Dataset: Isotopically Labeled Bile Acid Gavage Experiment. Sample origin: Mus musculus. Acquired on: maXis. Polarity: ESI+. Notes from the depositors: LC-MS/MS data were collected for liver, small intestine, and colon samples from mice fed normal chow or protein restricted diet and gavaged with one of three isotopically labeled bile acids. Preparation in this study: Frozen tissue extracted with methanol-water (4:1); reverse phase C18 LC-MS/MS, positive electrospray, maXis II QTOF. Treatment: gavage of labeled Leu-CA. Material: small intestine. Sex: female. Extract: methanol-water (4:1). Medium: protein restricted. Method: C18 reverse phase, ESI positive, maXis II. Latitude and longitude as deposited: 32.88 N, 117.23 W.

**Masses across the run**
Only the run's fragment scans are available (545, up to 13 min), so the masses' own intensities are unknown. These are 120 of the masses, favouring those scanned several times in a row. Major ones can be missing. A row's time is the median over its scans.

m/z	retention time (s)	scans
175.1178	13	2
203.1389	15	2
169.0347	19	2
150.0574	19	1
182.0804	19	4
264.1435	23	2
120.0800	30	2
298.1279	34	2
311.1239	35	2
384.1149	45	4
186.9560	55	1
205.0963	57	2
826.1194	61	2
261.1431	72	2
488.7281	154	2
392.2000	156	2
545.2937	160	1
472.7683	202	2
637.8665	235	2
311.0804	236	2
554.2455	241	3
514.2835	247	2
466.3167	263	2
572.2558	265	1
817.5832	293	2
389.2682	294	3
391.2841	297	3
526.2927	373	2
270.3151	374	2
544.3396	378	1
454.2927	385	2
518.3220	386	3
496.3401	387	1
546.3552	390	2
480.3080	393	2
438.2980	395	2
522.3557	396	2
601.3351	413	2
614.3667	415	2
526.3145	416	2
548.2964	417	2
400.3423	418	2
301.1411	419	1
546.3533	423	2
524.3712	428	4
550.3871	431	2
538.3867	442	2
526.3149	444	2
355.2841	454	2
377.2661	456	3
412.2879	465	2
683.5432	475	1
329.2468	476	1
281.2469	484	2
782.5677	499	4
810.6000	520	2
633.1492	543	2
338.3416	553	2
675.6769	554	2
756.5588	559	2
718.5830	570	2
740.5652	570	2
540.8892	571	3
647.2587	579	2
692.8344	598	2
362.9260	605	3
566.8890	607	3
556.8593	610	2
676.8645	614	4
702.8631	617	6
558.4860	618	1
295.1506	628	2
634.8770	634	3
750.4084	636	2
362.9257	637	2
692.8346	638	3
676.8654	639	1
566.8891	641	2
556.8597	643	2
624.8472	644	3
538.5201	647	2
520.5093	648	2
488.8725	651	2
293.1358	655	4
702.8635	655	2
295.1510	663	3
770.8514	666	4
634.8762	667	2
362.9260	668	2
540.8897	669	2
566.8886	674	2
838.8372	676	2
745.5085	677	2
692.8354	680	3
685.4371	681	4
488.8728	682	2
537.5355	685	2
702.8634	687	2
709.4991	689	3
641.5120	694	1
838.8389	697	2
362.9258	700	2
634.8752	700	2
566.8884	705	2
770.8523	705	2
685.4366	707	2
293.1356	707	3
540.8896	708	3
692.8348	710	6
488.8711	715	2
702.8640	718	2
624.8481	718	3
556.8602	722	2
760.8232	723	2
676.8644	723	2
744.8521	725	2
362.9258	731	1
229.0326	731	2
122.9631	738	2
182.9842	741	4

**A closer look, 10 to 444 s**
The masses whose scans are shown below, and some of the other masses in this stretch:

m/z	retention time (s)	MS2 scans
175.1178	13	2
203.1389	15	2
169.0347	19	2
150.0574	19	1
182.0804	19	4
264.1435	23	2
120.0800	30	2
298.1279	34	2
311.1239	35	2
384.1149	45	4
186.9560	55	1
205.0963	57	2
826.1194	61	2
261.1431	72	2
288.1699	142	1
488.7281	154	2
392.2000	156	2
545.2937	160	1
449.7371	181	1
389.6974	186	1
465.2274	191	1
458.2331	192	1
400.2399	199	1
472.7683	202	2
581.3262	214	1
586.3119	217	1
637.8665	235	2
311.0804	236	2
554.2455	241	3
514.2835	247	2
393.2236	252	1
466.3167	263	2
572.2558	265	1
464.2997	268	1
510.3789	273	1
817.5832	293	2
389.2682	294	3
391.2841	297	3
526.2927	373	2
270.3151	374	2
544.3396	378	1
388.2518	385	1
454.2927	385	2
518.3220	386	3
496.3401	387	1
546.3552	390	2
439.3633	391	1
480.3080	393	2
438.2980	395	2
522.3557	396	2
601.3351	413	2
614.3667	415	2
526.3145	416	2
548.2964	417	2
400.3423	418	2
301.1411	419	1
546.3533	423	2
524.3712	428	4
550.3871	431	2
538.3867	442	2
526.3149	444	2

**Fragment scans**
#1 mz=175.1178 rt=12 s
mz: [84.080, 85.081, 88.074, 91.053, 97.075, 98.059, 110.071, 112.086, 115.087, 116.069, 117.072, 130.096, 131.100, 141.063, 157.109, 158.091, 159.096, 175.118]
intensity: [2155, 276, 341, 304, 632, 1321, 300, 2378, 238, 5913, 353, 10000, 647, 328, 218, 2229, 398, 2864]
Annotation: Likely Arginine, NC(N)=NCCCC(N)C(=O)O (C6H14N4O2, [M+H]+). (p = 0.90). Likely class: Carboxylic acids and derivatives.
Peaks: m/z 175.118 precursor; m/z 158.091 C6H12N3O2+ loss of NH3; m/z 130.096 C5H12N3O+ loss of CH3NO; m/z 116.069 C5H10NO2+ loss of CH5N3; m/z 112.086 C5H10N3+ loss of CH5NO2; m/z 98.059 C5H8NO+ loss of CH7N3O; m/z 97.075 C5H9N2+ loss of CH6N2O2; m/z 84.080 C5H10N+ loss of CH5N3O2
Ranked candidates for C6H14N4O2 [M+H]+: Arginine, NC(N)=NCCCC(N)C(=O)O (0.90); something else (0.10)

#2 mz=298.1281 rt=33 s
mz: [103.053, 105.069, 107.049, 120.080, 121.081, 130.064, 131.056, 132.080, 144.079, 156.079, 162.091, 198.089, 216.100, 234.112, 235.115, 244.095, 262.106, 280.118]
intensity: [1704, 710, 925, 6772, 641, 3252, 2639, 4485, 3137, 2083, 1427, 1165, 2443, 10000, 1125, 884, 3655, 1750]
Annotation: Ion C14H20NO6+, likely [M+H]+ of C14H19NO6; structure open. (p = 0.98).
Peaks: m/z 262.106 C14H16NO4+ loss of 2 H2O; m/z 244.095 C14H14NO3+ loss of 3 H2O; m/z 216.100 C13H14NO2+; m/z 198.089 C13H12NO+; m/z 162.091 C10H12NO+ loss of C4H8O5; m/z 156.079 C11H10N+; m/z 144.079 C10H10N+ loss of C4H10O6; m/z 132.080 C9H10N+ loss of C5H10O6; m/z 130.064 C9H8N+ loss of C5H12O6; m/z 120.080 C8H10N+ loss of C6H10O6; m/z 107.049 C7H7O+ loss of C7H13NO5; m/z 105.069 C8H9+ loss of C6H11NO6; m/z 103.053 C8H7+ loss of C6H13NO6
Ranked candidates for C14H19NO6 [M+H]+: O=C(O)C(Cc1ccccc1)NCC1(O)OCC(O)C1O (0.28); O=CC(NC(Cc1ccccc1)C(=O)O)C(O)C(O)CO (in silico) (0.05); O=C(O)C(Cc1ccccc1)N=CC(O)C(O)C(O)CO (in silico) (0.03); something else (0.64)

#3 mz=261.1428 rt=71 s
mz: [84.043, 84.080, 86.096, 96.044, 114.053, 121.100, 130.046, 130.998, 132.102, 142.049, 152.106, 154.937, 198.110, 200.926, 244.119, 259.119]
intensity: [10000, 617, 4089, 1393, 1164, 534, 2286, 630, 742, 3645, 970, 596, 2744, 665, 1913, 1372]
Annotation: [M+H]+ of C11H20N2O5; probably gamma-Glutamylleucine, CC(C)CC(NC(=O)CCC(N)C(=O)O)C(=O)O or a near isomer. (p = 0.88). Likely class: Carboxylic acids and derivatives.
Peaks: m/z 152.106 C9H14NO+ loss of C2H7NO4; m/z 142.049 C6H8NO3+ loss of C5H13NO2; m/z 132.102 C6H14NO2+ loss of C5H7NO3; m/z 130.998 C4H3O5+ loss of C7H18N2; m/z 121.100 C9H13+ loss of C2H8N2O5; m/z 96.044 C5H6NO+ loss of C6H15NO4; m/z 86.096 C5H12N+ loss of C6H9NO5; m/z 84.080 C5H10N+ loss of C6H11NO5; m/z 84.043 C4H6NO+ loss of C7H15NO4
Ranked candidates for C11H20N2O5 [M+H]+: gamma-Glutamylleucine, CC(C)CC(NC(=O)CCC(N)C(=O)O)C(=O)O (0.46); gamma-Glu-Ile, CCC(C)C(NC(=O)CCC(N)C(=O)O)C(=O)O (0.05); CC(C)CC(NC(CCC(N)=O)C(=O)O)C(=O)O (0.04); Glu-Leu, CC(C)CC(NC(=O)C(N)CCC(=O)O)C(=O)O (0.03); something else (0.42)

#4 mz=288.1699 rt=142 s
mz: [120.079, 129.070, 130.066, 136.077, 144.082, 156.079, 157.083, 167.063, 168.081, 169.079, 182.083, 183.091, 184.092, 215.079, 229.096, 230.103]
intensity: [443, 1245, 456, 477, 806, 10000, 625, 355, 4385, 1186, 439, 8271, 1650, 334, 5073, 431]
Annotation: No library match. No formula scored well. Precursor loses C3H9N to 229.096. Low-mass fragments fit 156.079 C11H10N+.

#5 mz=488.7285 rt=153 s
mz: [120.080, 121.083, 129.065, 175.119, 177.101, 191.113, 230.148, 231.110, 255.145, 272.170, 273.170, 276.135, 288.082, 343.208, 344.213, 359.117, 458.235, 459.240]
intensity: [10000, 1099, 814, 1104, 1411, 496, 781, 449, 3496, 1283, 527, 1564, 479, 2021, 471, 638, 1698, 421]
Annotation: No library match. No formula scored well. Low-mass fragments fit 129.065 C5H9N2O2+, 120.080 C8H10N+. Possible markers: 120.080 (phenylalanine immonium).

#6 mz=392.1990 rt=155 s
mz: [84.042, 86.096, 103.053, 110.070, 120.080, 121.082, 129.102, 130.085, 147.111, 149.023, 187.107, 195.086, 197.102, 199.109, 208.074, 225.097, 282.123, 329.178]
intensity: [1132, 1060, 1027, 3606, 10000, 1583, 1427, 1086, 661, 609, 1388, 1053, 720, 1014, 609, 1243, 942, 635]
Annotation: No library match. No formula scored well. Low-mass fragments fit 129.102 C6H13N2O+, 120.080 C8H10N+, 110.070 C5H8N3+, 86.096 C5H12N+. Possible markers: 120.080 (phenylalanine immonium), 110.070 (histidine immonium).

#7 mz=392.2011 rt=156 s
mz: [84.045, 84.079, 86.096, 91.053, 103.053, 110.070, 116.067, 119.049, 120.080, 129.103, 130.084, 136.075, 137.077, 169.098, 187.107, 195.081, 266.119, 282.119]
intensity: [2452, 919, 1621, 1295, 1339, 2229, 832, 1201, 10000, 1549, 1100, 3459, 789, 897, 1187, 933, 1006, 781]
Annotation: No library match. No formula scored well. Low-mass fragments fit 136.075 C8H10NO+, 120.080 C8H10N+, 110.070 C5H8N3+, 103.053 C8H7+, 91.053 C7H7+, 86.096 C5H12N+, 84.045 C4H6NO+. Possible markers: 136.075 (tyrosine immonium), 120.080 (phenylalanine immonium), 110.070 (histidine immonium).

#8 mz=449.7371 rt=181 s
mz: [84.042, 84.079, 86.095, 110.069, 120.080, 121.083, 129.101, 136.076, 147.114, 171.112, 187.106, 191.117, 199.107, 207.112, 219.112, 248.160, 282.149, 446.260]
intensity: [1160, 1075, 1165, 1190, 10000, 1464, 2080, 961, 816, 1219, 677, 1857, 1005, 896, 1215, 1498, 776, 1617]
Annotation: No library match. No formula scored well. Low-mass fragments fit 171.112 C8H15N2O2+, 120.080 C8H10N+, 86.095 C5H12N+. Possible markers: 120.080 (phenylalanine immonium).

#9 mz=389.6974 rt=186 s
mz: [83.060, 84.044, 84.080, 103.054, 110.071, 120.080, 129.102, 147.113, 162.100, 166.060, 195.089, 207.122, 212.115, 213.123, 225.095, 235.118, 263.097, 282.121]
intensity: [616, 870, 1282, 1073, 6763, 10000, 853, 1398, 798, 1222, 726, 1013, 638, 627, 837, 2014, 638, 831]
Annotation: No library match. No formula scored well. Low-mass fragments fit 129.102 C6H13N2O+, 120.080 C8H10N+, 110.071 C5H8N3+, 84.080 C5H10N+, 84.044 C4H6NO+, 83.060 C4H7N2+. Possible markers: 120.080 (phenylalanine immonium), 110.071 (histidine immonium).

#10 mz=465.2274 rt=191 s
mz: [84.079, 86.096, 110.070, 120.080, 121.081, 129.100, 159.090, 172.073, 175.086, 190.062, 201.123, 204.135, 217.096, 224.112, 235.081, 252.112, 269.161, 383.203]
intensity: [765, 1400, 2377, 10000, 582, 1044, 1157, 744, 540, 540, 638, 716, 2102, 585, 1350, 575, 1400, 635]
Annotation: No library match. No formula scored well. Low-mass fragments fit 159.090 C10H11N2+, 120.080 C8H10N+, 110.070 C5H8N3+, 86.096 C5H12N+. Possible markers: 120.080 (phenylalanine immonium), 110.070 (histidine immonium).

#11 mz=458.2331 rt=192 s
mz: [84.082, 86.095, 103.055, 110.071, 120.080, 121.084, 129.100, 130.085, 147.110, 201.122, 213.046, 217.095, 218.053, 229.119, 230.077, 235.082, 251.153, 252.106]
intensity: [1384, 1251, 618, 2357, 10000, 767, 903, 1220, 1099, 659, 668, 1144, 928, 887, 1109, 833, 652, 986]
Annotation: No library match. No formula scored well. Low-mass fragments fit 120.080 C8H10N+, 110.071 C5H8N3+, 86.095 C5H12N+. Possible markers: 120.080 (phenylalanine immonium), 110.071 (histidine immonium).

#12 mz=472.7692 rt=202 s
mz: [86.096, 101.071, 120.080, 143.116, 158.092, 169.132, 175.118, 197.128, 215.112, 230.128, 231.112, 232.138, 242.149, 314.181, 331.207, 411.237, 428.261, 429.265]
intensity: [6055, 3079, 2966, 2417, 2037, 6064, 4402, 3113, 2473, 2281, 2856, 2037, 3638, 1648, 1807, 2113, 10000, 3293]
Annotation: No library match. No formula scored well. Low-mass fragments fit 120.080 C8H10N+, 101.071 C4H9N2O+, 86.096 C5H12N+. Possible markers: 120.080 (phenylalanine immonium), 86.096 (leucine or isoleucine immonium).

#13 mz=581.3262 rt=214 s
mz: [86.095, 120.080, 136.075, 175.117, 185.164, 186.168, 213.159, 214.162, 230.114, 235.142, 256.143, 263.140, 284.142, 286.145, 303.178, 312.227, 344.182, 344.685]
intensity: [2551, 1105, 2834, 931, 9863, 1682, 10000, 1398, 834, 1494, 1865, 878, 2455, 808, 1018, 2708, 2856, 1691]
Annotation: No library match. No formula scored well. Low-mass fragments fit 136.075 C8H10NO+, 120.080 C8H10N+, 86.095 C5H12N+. Possible markers: 136.075 (tyrosine immonium), 86.095 (leucine or isoleucine immonium).

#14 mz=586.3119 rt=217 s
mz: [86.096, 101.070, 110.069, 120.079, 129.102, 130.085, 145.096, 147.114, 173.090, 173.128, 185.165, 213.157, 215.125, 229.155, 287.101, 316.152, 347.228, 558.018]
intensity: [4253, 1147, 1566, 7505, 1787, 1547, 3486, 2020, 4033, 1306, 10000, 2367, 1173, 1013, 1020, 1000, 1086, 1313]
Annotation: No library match. No formula scored well. Low-mass fragments fit 173.090 C7H13N2O3+, 145.096 C6H13N2O2+, 129.102 C6H13N2O+, 120.079 C8H10N+, 101.070 C4H9N2O+, 86.096 C5H12N+. Possible markers: 120.079 (phenylalanine immonium), 86.096 (leucine or isoleucine immonium).

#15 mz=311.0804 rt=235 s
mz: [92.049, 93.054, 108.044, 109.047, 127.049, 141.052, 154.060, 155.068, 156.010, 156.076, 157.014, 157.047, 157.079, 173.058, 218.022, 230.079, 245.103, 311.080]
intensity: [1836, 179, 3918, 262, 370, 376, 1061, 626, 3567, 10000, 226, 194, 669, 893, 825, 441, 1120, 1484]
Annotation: Likely Sulfadimethoxine, COc1cc(NS(=O)(=O)c2ccc(N)cc2)nc(OC)n1 (C12H14N4O4S, [M+H]+). (p = 0.79).
Peaks: m/z 311.080 precursor; m/z 245.103 C12H13N4O2+ loss of H2O2S; m/z 218.022 C6H8N3O4S+ loss of C6H7N; m/z 156.076 C6H10N3O2+ loss of C6H5NO2S; m/z 156.010 C6H6NO2S+ loss of C6H9N3O2; m/z 154.060 C6H8N3O2+ loss of C6H7NO2S; m/z 108.044 C6H6NO+; m/z 92.049 C6H6N+
Ranked candidates for C12H14N4O4S [M+H]+: Sulfadimethoxine, COc1cc(NS(=O)(=O)c2ccc(N)cc2)nc(OC)n1 (0.79); sulphamoprine, COc1cc(OC)nc(NS(=O)(=O)c2ccc(N)cc2)n1 (0.09); Sulfadoxine, COc1ncnc(NS(=O)(=O)c2ccc(N)cc2)c1OC (0.05); something else (0.07)

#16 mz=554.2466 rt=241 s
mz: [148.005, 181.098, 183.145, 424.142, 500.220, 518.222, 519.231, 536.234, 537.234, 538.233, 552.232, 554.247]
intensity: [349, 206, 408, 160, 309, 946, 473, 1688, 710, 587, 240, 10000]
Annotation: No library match. No formula scored well. Precursor loses H2O to 536.234, 2 H2O to 518.222.

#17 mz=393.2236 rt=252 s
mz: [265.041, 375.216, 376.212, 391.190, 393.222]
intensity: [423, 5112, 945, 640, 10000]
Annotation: Ion formula probably C20H34NaO6+. This scan alone may not settle the call.

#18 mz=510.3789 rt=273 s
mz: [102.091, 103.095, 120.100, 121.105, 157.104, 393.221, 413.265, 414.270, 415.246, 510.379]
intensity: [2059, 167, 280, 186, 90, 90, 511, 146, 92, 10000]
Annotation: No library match. Formula candidates: C29H52NO6+, score 0.40. Low-mass fragments fit 120.100 C5H14NO2+.

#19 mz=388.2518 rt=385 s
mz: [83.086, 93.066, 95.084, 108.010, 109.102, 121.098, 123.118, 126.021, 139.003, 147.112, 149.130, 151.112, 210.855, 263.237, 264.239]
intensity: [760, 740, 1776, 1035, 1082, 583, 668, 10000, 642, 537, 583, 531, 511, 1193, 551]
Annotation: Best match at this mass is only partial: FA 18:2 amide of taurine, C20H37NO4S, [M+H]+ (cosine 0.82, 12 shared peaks). No formula scored well. Low-mass fragments fit 95.084 C7H11+.

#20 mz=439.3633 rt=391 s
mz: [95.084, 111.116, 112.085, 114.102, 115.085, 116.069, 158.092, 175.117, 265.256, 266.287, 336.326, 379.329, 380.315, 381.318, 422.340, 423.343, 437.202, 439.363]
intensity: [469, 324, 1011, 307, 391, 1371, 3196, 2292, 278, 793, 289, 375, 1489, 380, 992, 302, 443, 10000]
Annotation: Probably FA 18:1 amide of arginine, C24H46N4O3, as [M+H]+. (p = 0.85).
Peaks: m/z 439.363 precursor; m/z 380.315 C23H42NO3+ loss of CH5N3; m/z 379.329 C23H43N2O2+ loss of CH4N2O; m/z 175.117 C6H15N4O2+; m/z 158.092 C6H12N3O2+; m/z 116.069 C5H10NO2+; m/z 114.102 C5H12N3+; m/z 112.085 C5H10N3+; m/z 111.116 C8H15+

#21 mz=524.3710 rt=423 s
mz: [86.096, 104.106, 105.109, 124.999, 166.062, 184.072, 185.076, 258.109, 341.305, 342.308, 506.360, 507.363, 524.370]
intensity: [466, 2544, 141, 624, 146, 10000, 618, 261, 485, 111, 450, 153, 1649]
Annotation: [M+H]+ of LPC 18:0, C26H54NO7P (rule-based lipid annotation).
Peaks: m/z 524.370 precursor; m/z 506.360 C26H53NO6P+ loss of H2O; m/z 341.305 C21H41O3+ loss of C5H14NO4P; m/z 184.072 C5H15NO4P+; m/z 124.999 C2H6O4P+; m/z 104.106 C5H14NO+; m/z 86.096 C5H12N+

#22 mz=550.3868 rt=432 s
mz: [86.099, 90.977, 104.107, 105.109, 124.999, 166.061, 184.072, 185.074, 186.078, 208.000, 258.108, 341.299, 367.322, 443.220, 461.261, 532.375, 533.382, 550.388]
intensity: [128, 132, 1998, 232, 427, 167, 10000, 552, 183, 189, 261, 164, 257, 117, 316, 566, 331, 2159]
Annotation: lysophosphatidylcholine; LPC 20:1; C28H56NO7P; [M+H]+.
Peaks: m/z 550.388 precursor; m/z 532.375 C28H55NO6P+ loss of H2O; m/z 184.072 C5H15NO4P+; m/z 124.999 C2H6O4P+; m/z 104.107 C5H14NO+

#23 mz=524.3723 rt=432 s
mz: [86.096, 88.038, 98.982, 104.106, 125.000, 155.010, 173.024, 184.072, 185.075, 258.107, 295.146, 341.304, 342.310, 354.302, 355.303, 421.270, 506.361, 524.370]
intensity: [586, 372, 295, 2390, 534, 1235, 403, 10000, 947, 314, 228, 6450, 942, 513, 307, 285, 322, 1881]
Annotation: [M+H]+ of LPC 18:0, C26H54NO7P (rule-based lipid annotation). Branching and the place of the chain on the backbone are not determined.
Peaks: m/z 524.370 precursor; m/z 341.304 C21H41O3+ loss of C5H14NO4P; m/z 184.072 C5H15NO4P+; m/z 155.010 C3H8O5P+; m/z 104.106 C5H14NO+; m/z 86.096 C5H12N+

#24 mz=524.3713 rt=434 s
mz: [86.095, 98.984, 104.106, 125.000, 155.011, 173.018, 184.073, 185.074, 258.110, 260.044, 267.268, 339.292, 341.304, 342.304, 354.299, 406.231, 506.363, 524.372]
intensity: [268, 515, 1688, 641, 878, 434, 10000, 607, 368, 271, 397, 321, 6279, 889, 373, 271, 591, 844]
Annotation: Level 3: LPC 18:0 | C26H54NO7P | [M+H]+.
Peaks: m/z 524.372 precursor; m/z 341.304 C21H41O3+ loss of C5H14NO4P; m/z 184.073 C5H15NO4P+; m/z 125.000 C2H6O4P+; m/z 104.106 C5H14NO+; m/z 98.984 H4O4P+

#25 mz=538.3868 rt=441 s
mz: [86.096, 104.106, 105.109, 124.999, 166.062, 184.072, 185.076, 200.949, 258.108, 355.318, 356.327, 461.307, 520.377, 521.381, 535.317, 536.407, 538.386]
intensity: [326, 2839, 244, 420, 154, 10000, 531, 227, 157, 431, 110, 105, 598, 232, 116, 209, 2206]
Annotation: Level 3: LPC 19:0 | C27H56NO7P | [M+H]+.
Peaks: m/z 538.386 precursor; m/z 355.318 C22H43O3+ loss of C5H14NO4P; m/z 184.072 C5H15NO4P+; m/z 124.999 C2H6O4P+; m/z 104.106 C5H14NO+

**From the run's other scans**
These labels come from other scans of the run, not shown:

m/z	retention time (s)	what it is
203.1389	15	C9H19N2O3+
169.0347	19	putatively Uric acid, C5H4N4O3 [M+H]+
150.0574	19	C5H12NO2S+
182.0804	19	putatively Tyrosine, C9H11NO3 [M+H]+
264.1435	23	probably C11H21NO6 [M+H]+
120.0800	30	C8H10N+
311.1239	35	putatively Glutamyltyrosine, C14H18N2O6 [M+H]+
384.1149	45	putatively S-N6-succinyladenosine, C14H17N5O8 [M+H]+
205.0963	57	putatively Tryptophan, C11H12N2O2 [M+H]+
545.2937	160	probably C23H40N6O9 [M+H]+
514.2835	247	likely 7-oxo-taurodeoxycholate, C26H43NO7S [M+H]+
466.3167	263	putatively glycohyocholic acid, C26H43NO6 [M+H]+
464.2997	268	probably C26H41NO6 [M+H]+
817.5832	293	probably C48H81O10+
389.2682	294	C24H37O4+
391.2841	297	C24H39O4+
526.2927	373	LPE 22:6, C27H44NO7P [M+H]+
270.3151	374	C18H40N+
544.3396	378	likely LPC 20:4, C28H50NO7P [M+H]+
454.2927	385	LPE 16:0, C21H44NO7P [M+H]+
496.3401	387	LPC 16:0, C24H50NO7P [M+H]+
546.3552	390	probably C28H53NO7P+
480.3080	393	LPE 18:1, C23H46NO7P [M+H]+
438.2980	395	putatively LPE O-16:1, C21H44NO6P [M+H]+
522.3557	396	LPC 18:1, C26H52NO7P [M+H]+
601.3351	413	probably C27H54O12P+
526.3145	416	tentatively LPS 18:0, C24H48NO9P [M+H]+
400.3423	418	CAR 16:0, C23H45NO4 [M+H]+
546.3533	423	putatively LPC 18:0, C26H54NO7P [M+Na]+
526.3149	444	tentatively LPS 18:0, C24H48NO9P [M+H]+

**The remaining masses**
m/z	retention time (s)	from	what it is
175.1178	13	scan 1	likely Arginine, C6H14N4O2 [M+H]+
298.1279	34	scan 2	probably C14H19NO6 [M+H]+
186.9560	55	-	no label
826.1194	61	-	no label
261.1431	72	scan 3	likely gamma-Glutamylleucine or an isomer, C11H20N2O5 [M+H]+
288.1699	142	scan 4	no label
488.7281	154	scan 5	no label
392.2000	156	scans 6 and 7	no label
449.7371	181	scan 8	no label
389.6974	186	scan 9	no label
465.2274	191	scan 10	no label
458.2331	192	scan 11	no label
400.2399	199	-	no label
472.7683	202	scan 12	no label
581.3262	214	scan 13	no label
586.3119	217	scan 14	no label
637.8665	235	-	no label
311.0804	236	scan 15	likely Sulfadimethoxine, C12H14N4O4S [M+H]+, often an added standard
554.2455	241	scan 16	no label
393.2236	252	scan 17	tentatively C20H34NaO6+
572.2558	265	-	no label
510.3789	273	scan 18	no label
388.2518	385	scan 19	no label
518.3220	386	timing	probably [M+Na]+ of the molecule that gives 496.3401 (LPC 16:0)
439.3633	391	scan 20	likely FA 18:1 amide of arginine, C24H46N4O3 [M+H]+
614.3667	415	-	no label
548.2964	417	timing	probably [M+Na]+ of the molecule that gives 526.3145 (tentatively LPS 18:0)
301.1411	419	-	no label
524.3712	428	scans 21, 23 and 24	LPC 18:0, C26H54NO7P [M+H]+
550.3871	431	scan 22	LPC 20:1, C28H56NO7P [M+H]+
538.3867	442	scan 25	LPC 19:0, C27H56NO7P [M+H]+

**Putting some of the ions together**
- At 387 s, 2 masses probably come from one molecule, LPC 16:0 (C24H50NO7P): 496.3401 [M+H]+ and 518.3220 [M+Na]+.
- At 416 s, 2 masses probably come from one molecule, tentatively LPS 18:0 (C24H48NO9P): 526.3145 [M+H]+ and 548.2964 [M+Na]+.